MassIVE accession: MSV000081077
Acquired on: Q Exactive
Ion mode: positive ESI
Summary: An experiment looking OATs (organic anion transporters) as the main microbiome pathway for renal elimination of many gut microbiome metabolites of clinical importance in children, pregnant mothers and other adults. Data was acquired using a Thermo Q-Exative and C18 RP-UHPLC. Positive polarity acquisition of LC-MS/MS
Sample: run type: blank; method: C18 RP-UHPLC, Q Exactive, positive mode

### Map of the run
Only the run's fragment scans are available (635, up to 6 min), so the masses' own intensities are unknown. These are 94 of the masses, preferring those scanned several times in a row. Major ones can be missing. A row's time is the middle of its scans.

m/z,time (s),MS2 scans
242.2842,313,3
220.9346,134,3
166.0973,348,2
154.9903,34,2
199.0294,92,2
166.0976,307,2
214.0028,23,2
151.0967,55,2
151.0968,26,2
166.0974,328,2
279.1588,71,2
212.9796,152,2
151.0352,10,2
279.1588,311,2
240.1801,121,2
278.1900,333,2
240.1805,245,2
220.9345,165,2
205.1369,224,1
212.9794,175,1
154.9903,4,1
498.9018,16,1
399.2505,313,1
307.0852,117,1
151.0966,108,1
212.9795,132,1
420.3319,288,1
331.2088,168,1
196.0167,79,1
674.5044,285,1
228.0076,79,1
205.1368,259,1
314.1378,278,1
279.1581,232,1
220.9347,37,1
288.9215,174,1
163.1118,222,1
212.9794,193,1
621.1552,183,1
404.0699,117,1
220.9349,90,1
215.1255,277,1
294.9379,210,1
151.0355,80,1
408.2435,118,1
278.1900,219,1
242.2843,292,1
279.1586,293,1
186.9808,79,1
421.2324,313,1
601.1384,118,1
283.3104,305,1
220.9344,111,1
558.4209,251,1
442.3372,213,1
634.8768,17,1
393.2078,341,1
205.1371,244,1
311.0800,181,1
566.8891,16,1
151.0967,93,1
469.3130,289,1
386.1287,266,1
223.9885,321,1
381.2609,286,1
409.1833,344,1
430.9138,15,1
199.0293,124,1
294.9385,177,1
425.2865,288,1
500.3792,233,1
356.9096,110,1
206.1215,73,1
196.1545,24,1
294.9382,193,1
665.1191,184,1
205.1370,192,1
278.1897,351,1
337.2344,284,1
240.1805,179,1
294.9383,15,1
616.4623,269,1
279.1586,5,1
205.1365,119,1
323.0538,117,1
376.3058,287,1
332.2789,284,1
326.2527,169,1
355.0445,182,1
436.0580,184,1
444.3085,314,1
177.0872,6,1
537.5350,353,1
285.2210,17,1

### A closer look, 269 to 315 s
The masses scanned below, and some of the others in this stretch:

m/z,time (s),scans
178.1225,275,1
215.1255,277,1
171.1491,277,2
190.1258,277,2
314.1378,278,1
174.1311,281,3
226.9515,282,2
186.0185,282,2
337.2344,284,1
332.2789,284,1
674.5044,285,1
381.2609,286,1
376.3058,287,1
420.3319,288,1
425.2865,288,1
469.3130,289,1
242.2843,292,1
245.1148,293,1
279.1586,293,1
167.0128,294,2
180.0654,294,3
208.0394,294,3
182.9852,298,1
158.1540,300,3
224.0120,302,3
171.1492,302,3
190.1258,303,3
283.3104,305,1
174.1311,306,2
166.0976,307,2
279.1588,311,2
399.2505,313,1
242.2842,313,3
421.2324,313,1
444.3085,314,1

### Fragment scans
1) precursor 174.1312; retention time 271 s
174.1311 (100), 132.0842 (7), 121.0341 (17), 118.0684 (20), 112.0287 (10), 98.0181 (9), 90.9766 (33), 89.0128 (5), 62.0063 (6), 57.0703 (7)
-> Ion formula probably C9H20NS+. This spectrum alone may not be enough to confirm it.

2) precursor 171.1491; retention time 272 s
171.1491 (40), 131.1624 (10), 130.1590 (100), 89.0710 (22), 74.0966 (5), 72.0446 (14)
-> Ion formula probably C9H19N2O+. This spectrum alone may not be enough to confirm it. Much of the strong signal is not assigned to this ion.

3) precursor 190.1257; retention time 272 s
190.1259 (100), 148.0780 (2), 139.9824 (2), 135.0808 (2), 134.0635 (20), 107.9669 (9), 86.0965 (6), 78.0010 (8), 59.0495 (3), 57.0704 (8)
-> Composition C9H20NOS+; not identified further.
Fragment ions:
  190.1259 C9H20NOS+ (precursor)
  134.0635 C5H12NOS+ (loss of C4H8)
  86.0965 C5H12N+ (loss of C4H8OS)
  78.0010 CH4NOS+ (loss of C8H16)
  59.0495 C3H7O+ (loss of C6H13NS)
  57.0704 C4H9+ (loss of C5H11NOS)

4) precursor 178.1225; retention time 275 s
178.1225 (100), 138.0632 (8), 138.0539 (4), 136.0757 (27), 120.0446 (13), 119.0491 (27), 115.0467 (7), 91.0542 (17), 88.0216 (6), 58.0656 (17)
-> Composition C11H16NO+; not identified further.
Possible structures for C11H16NO [M]+ (probability):
  (2-formylphenyl)methyl-trimethylazanium, C[N+](C)(C)Cc1ccccc1C=O: 0.24
  trimethyl(phenacyl)azanium, C[N+](C)(C)CC(=O)c1ccccc1: 0.14
  (3-formylphenyl)methyl-trimethylazanium, C[N+](C)(C)Cc1cccc(C=O)c1: 0.10
  (4-formylphenyl)methyl-trimethylazanium, C[N+](C)(C)Cc1ccc(C=O)cc1: 0.06
  other: 0.46
Fragment ions:
  178.1225 C11H16NO+ (precursor)
  136.0757 C8H10NO+ (loss of C3H6)
  120.0446 C7H6NO+ (loss of C4H10)
  119.0491 C8H7O+ (loss of C3H9N)
  91.0542 C7H7+ (loss of C4H9NO)
  58.0656 C3H8N+ (loss of C8H8O)

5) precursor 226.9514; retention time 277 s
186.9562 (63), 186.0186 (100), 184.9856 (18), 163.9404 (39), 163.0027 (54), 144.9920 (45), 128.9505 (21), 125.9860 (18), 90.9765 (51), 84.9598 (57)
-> Likely salt cluster ion.

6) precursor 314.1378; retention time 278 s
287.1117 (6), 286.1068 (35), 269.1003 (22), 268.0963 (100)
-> C18H19NO4, seen as [M+H]+; assigned to Coumarin 314, CCOC(=O)c1cc2cc3c4c(c2oc1=O)CCCN4CCC3. Likely class: Coumarins and derivatives.
Possible structures for C18H19NO4 [M+H]+ (probability):
  Coumarin 314, CCOC(=O)c1cc2cc3c4c(c2oc1=O)CCCN4CCC3: 0.94
  other: 0.06
Fragment ions:
  286.1068 C16H16NO4+ (loss of C2H4)
  268.0963 C16H14NO3+ (loss of C2H6O)

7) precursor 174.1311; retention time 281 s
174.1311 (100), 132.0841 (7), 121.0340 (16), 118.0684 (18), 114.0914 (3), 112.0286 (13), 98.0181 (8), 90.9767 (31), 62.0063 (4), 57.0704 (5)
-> Ion formula probably C9H20NS+. This spectrum alone may not be enough to confirm it.

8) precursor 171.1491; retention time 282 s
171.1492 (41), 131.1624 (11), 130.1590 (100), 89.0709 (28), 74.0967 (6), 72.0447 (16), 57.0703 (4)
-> Ion formula probably C9H19N2O+. This spectrum alone may not be enough to confirm it. Much of the strong signal is not assigned to this ion.

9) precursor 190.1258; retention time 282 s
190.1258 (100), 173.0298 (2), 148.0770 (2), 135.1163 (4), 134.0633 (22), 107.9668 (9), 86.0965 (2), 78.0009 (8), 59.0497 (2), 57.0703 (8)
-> Composition C9H20NOS+; not identified further.
Fragment ions:
  190.1258 C9H20NOS+ (precursor)
  134.0633 C5H12NOS+ (loss of C4H8)
  86.0965 C5H12N+ (loss of C4H8OS)
  78.0009 CH4NOS+ (loss of C8H16)
  59.0497 C3H7O+ (loss of C6H13NS)
  57.0703 C4H9+ (loss of C5H11NOS)

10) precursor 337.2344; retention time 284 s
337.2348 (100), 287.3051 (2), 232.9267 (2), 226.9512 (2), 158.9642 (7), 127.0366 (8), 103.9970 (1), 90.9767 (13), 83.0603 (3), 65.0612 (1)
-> Composition C18H34NaO4+; not identified further. Another ion of the same compound would help confirm this.

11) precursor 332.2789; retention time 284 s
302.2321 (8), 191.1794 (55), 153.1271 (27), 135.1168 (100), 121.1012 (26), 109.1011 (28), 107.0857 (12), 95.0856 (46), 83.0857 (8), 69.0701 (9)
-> Likely formula C18H34O4 ([M+NH4]+, ion C18H38NO4+).
Possible structures for C18H34O4 [M+NH4]+ (probability):
  CC(C)CC(C)(C#CC(C)(CC(C)C)OCCO)OCCO: 0.29
  other: 0.71
Fragment ions:
  302.2321 C16H32NO4+ (loss of C2H6)
  153.1271 C10H17O+
  135.1168 C10H15+
  121.1012 C9H13+
  109.1011 C8H13+
  107.0857 C8H11+
  95.0856 C7H11+
  83.0857 C6H11+
  69.0701 C5H9+

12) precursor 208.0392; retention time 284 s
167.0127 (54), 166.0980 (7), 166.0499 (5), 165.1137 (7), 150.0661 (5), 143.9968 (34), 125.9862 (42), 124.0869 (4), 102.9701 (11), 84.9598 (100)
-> Likely calcium adduct ion: CaC7H10N3O2+.

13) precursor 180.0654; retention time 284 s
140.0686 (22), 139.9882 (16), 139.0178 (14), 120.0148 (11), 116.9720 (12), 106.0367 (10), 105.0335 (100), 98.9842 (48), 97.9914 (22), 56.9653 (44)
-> Composition C9H10NO3+; not identified further. Much of the strong signal is not assigned to this ion.

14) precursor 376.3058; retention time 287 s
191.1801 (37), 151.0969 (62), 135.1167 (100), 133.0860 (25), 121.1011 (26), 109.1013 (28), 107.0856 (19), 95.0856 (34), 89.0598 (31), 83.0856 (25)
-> Likely formula C20H38O5 ([M+NH4]+, ion C20H42NO5+).
Fragment ions:
  191.1801 C14H23+
  151.0969 C6H15O4+
  135.1167 C10H15+
  121.1011 C9H13+
  109.1013 C8H13+
  107.0856 C8H11+
  95.0856 C7H11+
  83.0856 C6H11+

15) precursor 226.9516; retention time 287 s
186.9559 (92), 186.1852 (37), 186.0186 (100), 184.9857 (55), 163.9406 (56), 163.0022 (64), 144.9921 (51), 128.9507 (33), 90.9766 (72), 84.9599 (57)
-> Likely salt cluster ion.

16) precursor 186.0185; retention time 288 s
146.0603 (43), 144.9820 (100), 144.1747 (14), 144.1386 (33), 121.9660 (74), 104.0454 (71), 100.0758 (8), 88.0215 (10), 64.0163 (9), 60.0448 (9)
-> Low-mass fragments fit 60.0448 C2H6NO+.

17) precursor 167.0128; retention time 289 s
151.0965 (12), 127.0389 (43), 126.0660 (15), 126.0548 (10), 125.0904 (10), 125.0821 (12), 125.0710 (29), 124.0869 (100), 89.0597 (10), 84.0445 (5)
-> No confident match or formula.

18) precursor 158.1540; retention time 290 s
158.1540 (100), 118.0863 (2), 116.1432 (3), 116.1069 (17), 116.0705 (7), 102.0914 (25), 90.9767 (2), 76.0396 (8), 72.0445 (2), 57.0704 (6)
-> Likely formula C9H19NO ([M+H]+, ion C9H20NO+).
Possible structures for C9H19NO [M+H]+ (probability):
  N,N-dibutylformamide, CCCCN(C=O)CCCC: 0.05
  N-butyl-N-propylacetamide, CCCCN(CCC)C(C)=O: 0.04
  2-butyl-6-methyloxazinane, CCCCN1CCCC(C)O1: 0.04
  other: 0.87
Fragment ions:
  158.1540 C9H20NO+ (precursor)
  116.1432 C7H18N+ (loss of C2H2O)
  116.1069 C6H14NO+ (loss of C3H6)
  102.0914 C5H12NO+ (loss of C4H8)
  72.0445 C3H6NO+ (loss of C6H14)
  57.0704 C4H9+ (loss of C5H11NO)

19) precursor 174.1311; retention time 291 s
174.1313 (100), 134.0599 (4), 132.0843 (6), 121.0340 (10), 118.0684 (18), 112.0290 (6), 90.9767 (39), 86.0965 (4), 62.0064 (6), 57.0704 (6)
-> Ion formula probably C9H20NS+. This scan alone may not settle the call.

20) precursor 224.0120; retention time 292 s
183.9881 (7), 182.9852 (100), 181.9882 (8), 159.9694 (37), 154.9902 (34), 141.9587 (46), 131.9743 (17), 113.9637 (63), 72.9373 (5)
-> Likely inorganic or metal-containing ion.

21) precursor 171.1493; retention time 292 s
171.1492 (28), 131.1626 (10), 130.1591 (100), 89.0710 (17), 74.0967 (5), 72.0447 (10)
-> Ion formula probably C9H19N2O+. This spectrum alone may not be enough to confirm it. Much of the strong signal is not assigned to this ion.

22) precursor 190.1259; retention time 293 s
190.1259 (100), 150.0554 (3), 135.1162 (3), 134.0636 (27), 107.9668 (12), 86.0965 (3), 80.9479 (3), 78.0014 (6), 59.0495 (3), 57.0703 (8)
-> Composition C9H20NOS+; not identified further.
Fragment ions:
  190.1259 C9H20NOS+ (precursor)
  134.0636 C5H12NOS+ (loss of C4H8)
  86.0965 C5H12N+ (loss of C4H8OS)
  78.0014 CH4NOS+ (loss of C8H16)
  59.0495 C3H7O+ (loss of C6H13NS)
  57.0703 C4H9+ (loss of C5H11NOS)

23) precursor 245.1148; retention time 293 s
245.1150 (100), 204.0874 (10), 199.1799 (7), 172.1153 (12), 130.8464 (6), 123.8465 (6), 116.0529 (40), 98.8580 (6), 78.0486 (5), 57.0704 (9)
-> Ion formula probably C11H21N2S2+.
Possible structures for C11H20N2S2 [M+H]+ (probability):
  CCCCN(CCCC)C(=S)SCC#N (in silico): 0.20
  other: 0.80
Fragment ions:
  245.1150 C11H21N2S2+ (precursor)
  204.0874 C9H18NS2+ (loss of C2H3N)
  172.1153 C9H18NS+ (loss of C2H3NS)
  116.0529 C5H10NS+ (loss of C6H11NS)
  57.0704 C4H9+ (loss of C7H12N2S2)

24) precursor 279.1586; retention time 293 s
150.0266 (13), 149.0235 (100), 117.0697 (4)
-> Tentatively Dibutyl phthalate, CCCCOC(=O)c1ccccc1C(=O)OCCCC or a related isomer (C16H22O4, [M+H]+).
Fragment ions:
  149.0235 C8H5O3+ (loss of C8H18O)
  117.0697 C9H9+ (loss of C7H14O4)

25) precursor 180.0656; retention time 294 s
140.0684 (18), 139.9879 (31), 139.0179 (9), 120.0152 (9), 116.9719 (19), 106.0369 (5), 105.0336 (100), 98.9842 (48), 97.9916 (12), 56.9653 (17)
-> Composition C9H10NO3+; not identified further. Much of the strong signal is not assigned to this ion.

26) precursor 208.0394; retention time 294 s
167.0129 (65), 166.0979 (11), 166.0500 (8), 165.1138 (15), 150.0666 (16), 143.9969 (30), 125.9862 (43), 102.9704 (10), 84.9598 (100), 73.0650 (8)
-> Likely calcium adduct ion: CaC7H10N3O2+.

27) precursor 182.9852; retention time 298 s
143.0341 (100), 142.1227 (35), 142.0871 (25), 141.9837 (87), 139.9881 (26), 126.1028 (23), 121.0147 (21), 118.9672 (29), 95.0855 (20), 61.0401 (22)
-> Unknown.

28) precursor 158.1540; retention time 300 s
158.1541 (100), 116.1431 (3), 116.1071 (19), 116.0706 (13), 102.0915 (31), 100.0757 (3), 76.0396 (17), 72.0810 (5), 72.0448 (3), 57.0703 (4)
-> Likely formula C9H19NO ([M+H]+, ion C9H20NO+).
Fragment ions:
  158.1541 C9H20NO+ (precursor)
  116.1431 C7H18N+ (loss of C2H2O)
  116.1071 C6H14NO+ (loss of C3H6)
  102.0915 C5H12NO+ (loss of C4H8)
  100.0757 C5H10NO+ (loss of C4H10)
  72.0810 C4H10N+ (loss of C5H10O)
  72.0448 C3H6NO+ (loss of C6H14)
  57.0703 C4H9+ (loss of C5H11NO)

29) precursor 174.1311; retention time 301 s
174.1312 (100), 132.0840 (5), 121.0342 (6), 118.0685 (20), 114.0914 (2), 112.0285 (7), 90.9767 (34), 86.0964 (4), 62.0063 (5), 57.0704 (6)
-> Ion formula probably C9H20NS+. This scan alone may not settle the call.

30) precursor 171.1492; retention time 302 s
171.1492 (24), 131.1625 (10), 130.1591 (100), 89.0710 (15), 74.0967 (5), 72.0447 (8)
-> Ion formula probably C9H19N2O+. This spectrum alone may not be enough to confirm it. Much of the strong signal is not assigned to this ion.

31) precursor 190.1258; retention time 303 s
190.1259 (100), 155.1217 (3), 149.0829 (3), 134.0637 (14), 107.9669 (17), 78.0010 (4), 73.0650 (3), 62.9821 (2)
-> Likely formula C9H19NOS ([M+H]+, ion C9H20NOS+).

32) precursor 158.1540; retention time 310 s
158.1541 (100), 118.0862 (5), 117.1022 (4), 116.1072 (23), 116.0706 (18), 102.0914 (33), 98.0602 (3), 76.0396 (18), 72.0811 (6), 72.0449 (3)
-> Likely formula C9H19NO ([M+H]+, ion C9H20NO+).
Fragment ions:
  158.1541 C9H20NO+ (precursor)
  116.1072 C6H14NO+ (loss of C3H6)
  102.0914 C5H12NO+ (loss of C4H8)
  72.0811 C4H10N+ (loss of C5H10O)
  72.0449 C3H6NO+ (loss of C6H14)

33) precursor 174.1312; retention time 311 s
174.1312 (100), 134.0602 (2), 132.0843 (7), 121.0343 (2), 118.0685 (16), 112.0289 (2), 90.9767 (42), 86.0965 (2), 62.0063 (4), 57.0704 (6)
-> Ion formula probably C9H20NS+. This scan alone may not settle the call.

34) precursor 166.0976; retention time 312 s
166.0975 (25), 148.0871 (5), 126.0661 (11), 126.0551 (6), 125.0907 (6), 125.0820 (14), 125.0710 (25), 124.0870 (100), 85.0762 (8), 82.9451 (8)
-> Likely formula C8H11N3O ([M+H]+, ion C8H12N3O+).
Possible structures for C8H11N3O [M+H]+ (probability):
  N-(2,5-dimethylpyrimidin-4-yl)acetamide, CC(=O)Nc1nc(C)ncc1C (in silico): 0.09
  CC(=O)Nc1cnc(C)nc1C (in silico): 0.04
  CC(=O)Nc1nc(C)cnc1C (in silico): 0.04
  other: 0.83
Fragment ions:
  166.0975 C8H12N3O+ (precursor)
  148.0871 C8H10N3+ (loss of H2O)
  126.0661 C5H8N3O+ (loss of C3H4)
  125.0710 C6H9N2O+ (loss of C2H3N)
  124.0870 C6H10N3+ (loss of C2H2O)
  85.0762 C4H9N2+ (loss of C4H3NO)

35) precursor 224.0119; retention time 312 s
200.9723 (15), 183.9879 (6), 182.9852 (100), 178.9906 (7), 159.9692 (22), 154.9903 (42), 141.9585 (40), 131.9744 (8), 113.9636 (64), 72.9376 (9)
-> Likely inorganic or metal-containing ion.

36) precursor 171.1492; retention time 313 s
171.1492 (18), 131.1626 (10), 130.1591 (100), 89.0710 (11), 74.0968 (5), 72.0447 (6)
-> Ion formula probably C9H19N2O+. This spectrum alone may not be enough to confirm it. Much of the strong signal is not assigned to this ion.

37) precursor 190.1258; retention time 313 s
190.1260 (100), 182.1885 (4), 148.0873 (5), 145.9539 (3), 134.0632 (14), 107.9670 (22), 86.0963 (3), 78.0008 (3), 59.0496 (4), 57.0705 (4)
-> Composition C9H20NOS+; not identified further.

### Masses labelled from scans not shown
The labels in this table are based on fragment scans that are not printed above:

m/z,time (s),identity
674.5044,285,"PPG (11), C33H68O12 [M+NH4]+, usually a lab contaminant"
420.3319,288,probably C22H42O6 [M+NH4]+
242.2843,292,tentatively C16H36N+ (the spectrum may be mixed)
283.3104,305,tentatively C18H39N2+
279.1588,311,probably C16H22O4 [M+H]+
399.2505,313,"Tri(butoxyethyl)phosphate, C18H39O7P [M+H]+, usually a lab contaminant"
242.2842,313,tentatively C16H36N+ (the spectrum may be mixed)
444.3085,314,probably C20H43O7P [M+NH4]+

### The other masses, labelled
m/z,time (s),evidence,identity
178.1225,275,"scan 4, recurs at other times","C11H16NO+ (perhaps background, or a peak's tail)"
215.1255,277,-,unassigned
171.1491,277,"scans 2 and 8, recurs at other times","tentatively C9H19N2O+ (the spectrum may be mixed) (perhaps background, or a peak's tail)"
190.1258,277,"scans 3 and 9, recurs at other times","C9H20NOS+ (perhaps background, or a peak's tail)"
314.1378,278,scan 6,"Coumarin 314, C18H19NO4 [M+H]+, usually a lab contaminant"
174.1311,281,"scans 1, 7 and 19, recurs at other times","tentatively C9H20NS+ (perhaps background, or a peak's tail)"
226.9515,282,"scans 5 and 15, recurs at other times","probably a salt cluster ion (perhaps background, or a peak's tail)"
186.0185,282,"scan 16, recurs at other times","unassigned (perhaps background, or a peak's tail)"
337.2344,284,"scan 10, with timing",probably [M+Na]+ of the molecule that gives 332.2789 (C18H34O4)
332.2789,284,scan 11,probably C18H34O4 [M+NH4]+
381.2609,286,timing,probably [M+Na]+ of the molecule that gives 376.3058 (C20H38O5)
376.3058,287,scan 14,probably C20H38O5 [M+NH4]+
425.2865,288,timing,probably [M+Na]+ of the molecule that gives 420.3319 (C22H42O6)
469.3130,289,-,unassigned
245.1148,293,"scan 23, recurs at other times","tentatively C11H21N2S2+ (perhaps background, or a peak's tail)"
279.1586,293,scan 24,"tentatively Dibutyl phthalate or an isomer, C16H22O4 [M+H]+, usually a lab contaminant"
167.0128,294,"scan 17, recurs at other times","unassigned (perhaps background, or a peak's tail)"
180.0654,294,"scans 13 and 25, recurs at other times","probably C9H10NO3+ (the spectrum may be mixed) (perhaps background, or a peak's tail)"
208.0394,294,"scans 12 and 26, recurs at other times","probably a calcium adduct ion (perhaps background, or a peak's tail)"
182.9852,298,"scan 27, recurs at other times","unassigned (perhaps background, or a peak's tail)"
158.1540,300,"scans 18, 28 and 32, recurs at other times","probably C9H19NO [M+H]+ (perhaps background, or a peak's tail)"
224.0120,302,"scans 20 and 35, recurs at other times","probably an inorganic or metal-containing ion (perhaps background, or a peak's tail)"
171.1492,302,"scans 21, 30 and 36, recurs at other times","tentatively C9H19N2O+ (the spectrum may be mixed) (perhaps background, or a peak's tail)"
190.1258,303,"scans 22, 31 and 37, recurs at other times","probably C9H19NOS [M+H]+ (perhaps background, or a peak's tail)"
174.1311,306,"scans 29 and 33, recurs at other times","tentatively C9H20NS+ (perhaps background, or a peak's tail)"
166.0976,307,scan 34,probably C8H11N3O [M+H]+
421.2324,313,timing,"probably [M+Na]+ of the molecule that gives 399.2505 (Tri(butoxyethyl)phosphate), usually a lab contaminant"

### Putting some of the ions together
- At 284 s, 2 masses probably come from one molecule, C18H34O4: 332.2789 [M+NH4]+ and 337.2344 [M+Na]+.
- At 287 s, 2 masses probably come from one molecule, C20H38O5: 376.3058 [M+NH4]+ and 381.2609 [M+Na]+.
- At 288 s, 2 masses probably come from one molecule, C22H42O6: 420.3319 [M+NH4]+ and 425.2865 [M+Na]+.
- At 313 s, 2 masses probably come from one molecule, Tri(butoxyethyl)phosphate (C18H39O7P), usually a lab contaminant: 399.2505 [M+H]+ and 421.2324 [M+Na]+.